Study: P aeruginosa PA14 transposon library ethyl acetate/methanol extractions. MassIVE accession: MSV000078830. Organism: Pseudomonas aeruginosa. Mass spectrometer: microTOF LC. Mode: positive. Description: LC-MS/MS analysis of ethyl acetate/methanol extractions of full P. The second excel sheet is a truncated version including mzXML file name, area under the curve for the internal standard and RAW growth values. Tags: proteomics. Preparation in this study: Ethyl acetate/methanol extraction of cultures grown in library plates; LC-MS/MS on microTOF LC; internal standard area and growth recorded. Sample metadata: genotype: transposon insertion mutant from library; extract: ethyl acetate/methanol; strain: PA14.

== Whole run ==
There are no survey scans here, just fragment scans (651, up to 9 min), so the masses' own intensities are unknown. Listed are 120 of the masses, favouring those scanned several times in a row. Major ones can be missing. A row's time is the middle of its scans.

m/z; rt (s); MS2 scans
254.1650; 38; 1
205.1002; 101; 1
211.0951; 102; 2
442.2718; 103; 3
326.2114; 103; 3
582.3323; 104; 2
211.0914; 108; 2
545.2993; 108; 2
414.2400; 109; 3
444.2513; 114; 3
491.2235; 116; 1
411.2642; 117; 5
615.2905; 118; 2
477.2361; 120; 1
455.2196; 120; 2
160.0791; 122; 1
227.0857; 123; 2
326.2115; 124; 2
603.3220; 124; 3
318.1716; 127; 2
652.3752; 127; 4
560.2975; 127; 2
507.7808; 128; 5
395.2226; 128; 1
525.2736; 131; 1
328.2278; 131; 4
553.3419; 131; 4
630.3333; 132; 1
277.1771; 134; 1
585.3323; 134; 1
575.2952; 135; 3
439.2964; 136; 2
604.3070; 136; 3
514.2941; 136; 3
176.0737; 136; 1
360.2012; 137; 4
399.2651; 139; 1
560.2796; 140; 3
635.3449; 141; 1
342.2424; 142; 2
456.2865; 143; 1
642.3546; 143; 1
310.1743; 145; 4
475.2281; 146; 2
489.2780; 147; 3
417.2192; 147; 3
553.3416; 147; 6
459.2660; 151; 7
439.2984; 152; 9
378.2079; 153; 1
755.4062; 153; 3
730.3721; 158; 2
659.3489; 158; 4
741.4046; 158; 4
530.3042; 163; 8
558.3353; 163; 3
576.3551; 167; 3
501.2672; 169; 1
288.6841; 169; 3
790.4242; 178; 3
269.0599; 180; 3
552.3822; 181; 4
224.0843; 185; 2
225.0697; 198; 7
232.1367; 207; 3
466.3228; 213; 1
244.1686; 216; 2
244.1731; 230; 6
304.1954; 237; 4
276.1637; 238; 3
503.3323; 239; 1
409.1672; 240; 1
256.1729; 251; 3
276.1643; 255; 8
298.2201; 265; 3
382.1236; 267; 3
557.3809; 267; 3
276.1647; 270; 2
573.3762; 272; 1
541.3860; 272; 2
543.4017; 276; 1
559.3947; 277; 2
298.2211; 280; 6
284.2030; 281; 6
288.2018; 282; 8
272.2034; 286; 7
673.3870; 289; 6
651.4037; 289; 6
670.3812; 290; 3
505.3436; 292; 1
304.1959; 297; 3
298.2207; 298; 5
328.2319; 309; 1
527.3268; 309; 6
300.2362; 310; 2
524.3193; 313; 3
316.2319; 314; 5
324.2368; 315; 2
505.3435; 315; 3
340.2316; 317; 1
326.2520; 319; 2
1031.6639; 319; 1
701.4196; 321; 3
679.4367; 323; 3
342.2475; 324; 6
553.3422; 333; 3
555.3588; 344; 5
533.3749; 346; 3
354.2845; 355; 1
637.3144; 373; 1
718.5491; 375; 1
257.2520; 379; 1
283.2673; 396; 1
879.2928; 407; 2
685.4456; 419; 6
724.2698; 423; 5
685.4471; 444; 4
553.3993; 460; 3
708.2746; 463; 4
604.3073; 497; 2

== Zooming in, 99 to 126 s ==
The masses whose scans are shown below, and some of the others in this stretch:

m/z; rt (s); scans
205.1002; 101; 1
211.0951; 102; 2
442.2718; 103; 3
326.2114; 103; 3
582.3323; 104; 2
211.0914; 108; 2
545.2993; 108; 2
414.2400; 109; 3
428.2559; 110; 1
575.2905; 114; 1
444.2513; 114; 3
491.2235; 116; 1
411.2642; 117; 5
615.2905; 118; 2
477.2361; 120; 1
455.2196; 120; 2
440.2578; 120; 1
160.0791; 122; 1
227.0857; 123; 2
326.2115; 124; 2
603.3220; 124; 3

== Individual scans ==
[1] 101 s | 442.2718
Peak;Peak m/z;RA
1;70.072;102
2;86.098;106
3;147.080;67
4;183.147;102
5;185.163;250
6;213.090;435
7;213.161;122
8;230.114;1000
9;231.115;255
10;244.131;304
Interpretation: Fragment formulas: 244.131 C10H18N3O4+, 230.114 C9H16N3O4+, 213.090 C14H13O2+. Ion C20H36N5O6+, likely [M+H]+ of C20H35N5O6; structure open.
Candidates for C20H35N5O6 [M+H]+, with the chance of each:
  CCC(C)C(N)C(=O)NC(C(=O)N1CCCC1C(=O)NC(CC(N)=O)C(=O)O)C(C)C (in silico) (6%)
  CC(C)CC(N)C(=O)NC(C(=O)N1CCCC1C(=O)NC(CC(N)=O)C(=O)O)C(C)C (in silico) (4%)
  none of these (90%)

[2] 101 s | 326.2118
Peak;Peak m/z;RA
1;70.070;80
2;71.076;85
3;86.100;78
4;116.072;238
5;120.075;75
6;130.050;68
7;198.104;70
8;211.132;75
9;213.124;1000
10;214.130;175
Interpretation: Tentative composition C16H28N3O4+. This scan alone may not settle the call.
Candidates for C16H27N3O4 [M+H]+, with the chance of each:
  Ile-Pro-Pro, CCC(C)C(N)C(=O)N1CCCC1C(=O)N1CCCC1C(=O)O (18%)
  Leu-Pro-Pro, CC(C)CC(N)C(=O)N1CCCC1C(=O)N1CCCC1C(=O)O (16%)
  none of these (66%)

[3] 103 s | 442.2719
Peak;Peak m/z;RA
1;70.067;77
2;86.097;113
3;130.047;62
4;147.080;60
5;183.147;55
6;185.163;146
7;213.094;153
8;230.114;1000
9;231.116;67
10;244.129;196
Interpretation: Fragments: 244.129 C10H18N3O4+, 230.114 C9H16N3O4+, 147.080 C10H11O+, 86.097 C5H12N+. Ion C20H36N5O6+, likely [M+H]+ of C20H35N5O6; structure open.
Candidates for C20H35N5O6 [M+H]+, with the chance of each:
  CCC(C)C(N)C(=O)NC(C(=O)N1CCCC1C(=O)NC(CC(N)=O)C(=O)O)C(C)C (in silico) (6%)
  CC(C)CC(N)C(=O)NC(C(=O)N1CCCC1C(=O)NC(CC(N)=O)C(=O)O)C(C)C (in silico) (4%)
  none of these (90%)

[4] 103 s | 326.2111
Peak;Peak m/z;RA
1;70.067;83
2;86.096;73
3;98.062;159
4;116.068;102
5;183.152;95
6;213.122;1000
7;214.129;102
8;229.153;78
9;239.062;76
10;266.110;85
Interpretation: Ion C16H28N3O4+, likely [M+H]+ of C16H27N3O4; structure open. This scan alone may not settle the call.
Candidates for C16H27N3O4 [M+H]+, with the chance of each:
  Ile-Pro-Pro, CCC(C)C(N)C(=O)N1CCCC1C(=O)N1CCCC1C(=O)O (28%)
  Leu-Pro-Pro, CC(C)CC(N)C(=O)N1CCCC1C(=O)N1CCCC1C(=O)O (24%)
  none of these (48%)

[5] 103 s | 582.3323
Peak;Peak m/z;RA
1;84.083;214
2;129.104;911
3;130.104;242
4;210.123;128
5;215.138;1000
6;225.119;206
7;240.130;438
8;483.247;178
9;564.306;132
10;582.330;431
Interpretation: Ion C26H44N7O8+, likely [M+H]+ of C26H43N7O8; structure open. This scan alone may not settle the call.
Candidates for C26H43N7O8 [M+H]+, with the chance of each:
  CC(C)C(NC(=O)C1CCCN1C(=O)C(CCCCN)NC(=O)C(CCC(N)=O)NC(=O)C1CCC(=O)N1)C(=O)O (in silico) (12%)
  none of these (88%)

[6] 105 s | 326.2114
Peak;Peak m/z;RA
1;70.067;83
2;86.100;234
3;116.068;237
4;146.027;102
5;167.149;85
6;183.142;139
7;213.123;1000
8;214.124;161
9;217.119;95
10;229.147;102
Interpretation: Tentative composition C16H28N3O4+. This scan alone may not settle the call.
Candidates for C16H27N3O4 [M+H]+, with the chance of each:
  Ile-Pro-Pro, CCC(C)C(N)C(=O)N1CCCC1C(=O)N1CCCC1C(=O)O (24%)
  Leu-Pro-Pro, CC(C)CC(N)C(=O)N1CCCC1C(=O)N1CCCC1C(=O)O (23%)
  none of these (53%)

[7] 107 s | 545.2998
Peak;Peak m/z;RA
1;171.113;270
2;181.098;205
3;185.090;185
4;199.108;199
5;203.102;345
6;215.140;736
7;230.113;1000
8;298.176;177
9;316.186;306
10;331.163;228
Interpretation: Ion C23H41N6O9+, likely [M+H]+ of C23H40N6O9; structure open. This scan alone may not settle the call.
Candidates for C23H40N6O9 [M+H]+, with the chance of each:
  CC(C)C(NC(=O)C1CCCN1C(=O)C(NC(=O)C(CCC(N)=O)NC(=O)C(N)C(C)O)C(C)O)C(=O)O (in silico) (14%)
  none of these (86%)

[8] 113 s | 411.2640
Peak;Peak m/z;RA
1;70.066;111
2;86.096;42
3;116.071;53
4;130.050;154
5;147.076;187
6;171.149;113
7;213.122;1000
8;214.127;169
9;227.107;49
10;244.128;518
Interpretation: Ion C20H35N4O5+, likely [M+H]+ of C20H34N4O5; structure open. This scan alone may not settle the call.
Candidates for C20H34N4O5 [M+H]+, with the chance of each:
  CC(C)C(N)C(=O)NC(C(=O)N1CCCC1C(=O)N1CCCC1C(=O)O)C(C)C (35%)
  CC(C)C(N)C(=O)N1CCCC1C(=O)OC(=O)C1CCCN1C(=O)C(N)C(C)C (5%)
  none of these (60%)

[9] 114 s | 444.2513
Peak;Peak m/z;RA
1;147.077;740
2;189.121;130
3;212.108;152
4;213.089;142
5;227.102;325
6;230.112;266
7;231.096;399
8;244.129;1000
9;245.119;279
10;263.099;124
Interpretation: Ion C19H34N5O7+, likely [M+H]+ of C19H33N5O7; structure open. This scan alone may not settle the call.
Candidates for C19H33N5O7 [M+H]+, with the chance of each:
  CC(C)C(NC(=O)C(N)C(C)O)C(=O)N1CCCC1C(=O)NC(CCC(N)=O)C(=O)O (in silico) (6%)
  CCC(C)C(NC(=O)C(N)CO)C(=O)N1CCCC1C(=O)NC(CCC(N)=O)C(=O)O (in silico) (4%)
  none of these (90%)

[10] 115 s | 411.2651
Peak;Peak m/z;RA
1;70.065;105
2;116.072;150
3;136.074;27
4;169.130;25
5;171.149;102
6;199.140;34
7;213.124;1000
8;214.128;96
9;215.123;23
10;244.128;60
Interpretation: Fragments: 244.128 C10H18N3O4+, 213.124 C10H17N2O3+, 171.149 C9H19N2O+, 116.072 C5H10NO2+, 70.065 C4H8N+. [M+H]+ of C20H34N4O5; probably CC(C)C(N)C(=O)NC(C(=O)N1CCCC1C(=O)N1CCCC1C(=O)O)C(C)C or a near isomer.

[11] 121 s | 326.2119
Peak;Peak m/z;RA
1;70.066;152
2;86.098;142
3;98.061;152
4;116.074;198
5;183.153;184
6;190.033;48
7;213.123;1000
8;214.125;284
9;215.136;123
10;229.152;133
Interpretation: Ion C16H28N3O4+, likely [M+H]+ of C16H27N3O4; structure open. This scan alone may not settle the call.
Candidates for C16H27N3O4 [M+H]+, with the chance of each:
  Ile-Pro-Pro, CCC(C)C(N)C(=O)N1CCCC1C(=O)N1CCCC1C(=O)O (22%)
  Leu-Pro-Pro, CC(C)CC(N)C(=O)N1CCCC1C(=O)N1CCCC1C(=O)O (22%)
  none of these (56%)

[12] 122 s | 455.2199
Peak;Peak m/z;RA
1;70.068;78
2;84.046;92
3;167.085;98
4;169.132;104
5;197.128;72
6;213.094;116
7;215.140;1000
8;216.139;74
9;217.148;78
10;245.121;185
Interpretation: Ion C20H31N4O8+, likely [M+H]+ of C20H30N4O8; structure open. This scan alone may not settle the call.
Candidates for C20H30N4O8 [M+H]+, with the chance of each:
  CC(C)C(NC(=O)C1CCCN1C(=O)C(CCC(=O)O)NC(=O)C1CCC(=O)N1)C(=O)O (in silico) (16%)
  none of these (84%)

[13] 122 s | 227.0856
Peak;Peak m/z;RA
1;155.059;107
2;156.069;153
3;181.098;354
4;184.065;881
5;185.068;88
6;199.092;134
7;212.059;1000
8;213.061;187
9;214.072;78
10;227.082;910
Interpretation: Ion C13H11N2O2+, likely [M+H]+ of C13H10N2O2; structure open.

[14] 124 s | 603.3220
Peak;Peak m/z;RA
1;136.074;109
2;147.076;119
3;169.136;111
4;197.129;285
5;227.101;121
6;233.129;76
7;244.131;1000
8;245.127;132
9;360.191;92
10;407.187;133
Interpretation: Peaks explained: 197.129 C10H17N2O2+, 147.076 C5H11N2O3+. [M+H]+ of C29H42N6O8; probably CC(C)C(N)C(=O)N1CCCC1C(=O)NC(Cc1ccc(O)cc1)C(=O)N1CCCC1C(=O)NC(CCC(N)=O)C(=O)O or a near isomer.

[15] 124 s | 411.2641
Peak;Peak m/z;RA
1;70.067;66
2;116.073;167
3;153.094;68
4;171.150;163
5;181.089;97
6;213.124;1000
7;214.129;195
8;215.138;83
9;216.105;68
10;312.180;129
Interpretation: Tentatively CC(C)C(N)C(=O)NC(C(=O)N1CCCC1C(=O)N1CCCC1C(=O)O)C(C)C or a related isomer (C20H34N4O5, [M+H]+). This scan alone may not settle the call.

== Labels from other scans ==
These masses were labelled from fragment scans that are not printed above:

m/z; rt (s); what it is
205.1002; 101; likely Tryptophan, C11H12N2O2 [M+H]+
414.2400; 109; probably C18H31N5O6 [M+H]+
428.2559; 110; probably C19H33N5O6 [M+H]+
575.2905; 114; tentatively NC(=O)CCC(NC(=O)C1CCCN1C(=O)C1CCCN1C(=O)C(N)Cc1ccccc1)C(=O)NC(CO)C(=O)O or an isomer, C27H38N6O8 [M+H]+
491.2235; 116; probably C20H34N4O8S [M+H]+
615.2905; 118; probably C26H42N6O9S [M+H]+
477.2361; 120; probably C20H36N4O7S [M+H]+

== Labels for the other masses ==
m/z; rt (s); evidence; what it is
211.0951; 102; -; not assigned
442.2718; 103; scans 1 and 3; probably C20H35N5O6 [M+H]+
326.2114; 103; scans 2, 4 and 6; probably C16H27N3O4 [M+H]+
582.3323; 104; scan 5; probably C26H43N7O8 [M+H]+
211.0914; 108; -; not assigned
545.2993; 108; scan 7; probably C23H40N6O9 [M+H]+
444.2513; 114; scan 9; probably C19H33N5O7 [M+H]+
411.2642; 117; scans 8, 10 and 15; likely CC(C)C(N)C(=O)NC(C(=O)N1CCCC1C(=O)N1CCCC1C(=O)O)C(C)C or an isomer, C20H34N4O5 [M+H]+
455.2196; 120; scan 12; probably C20H30N4O8 [M+H]+
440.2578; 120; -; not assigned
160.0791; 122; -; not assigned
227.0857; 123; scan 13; probably C13H10N2O2 [M+H]+
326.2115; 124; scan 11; probably C16H27N3O4 [M+H]+
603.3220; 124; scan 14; likely CC(C)C(N)C(=O)N1CCCC1C(=O)NC(Cc1ccc(O)cc1)C(=O)N1CCCC1C(=O)NC(CCC(N)=O)C(=O)O or an isomer, C29H42N6O8 [M+H]+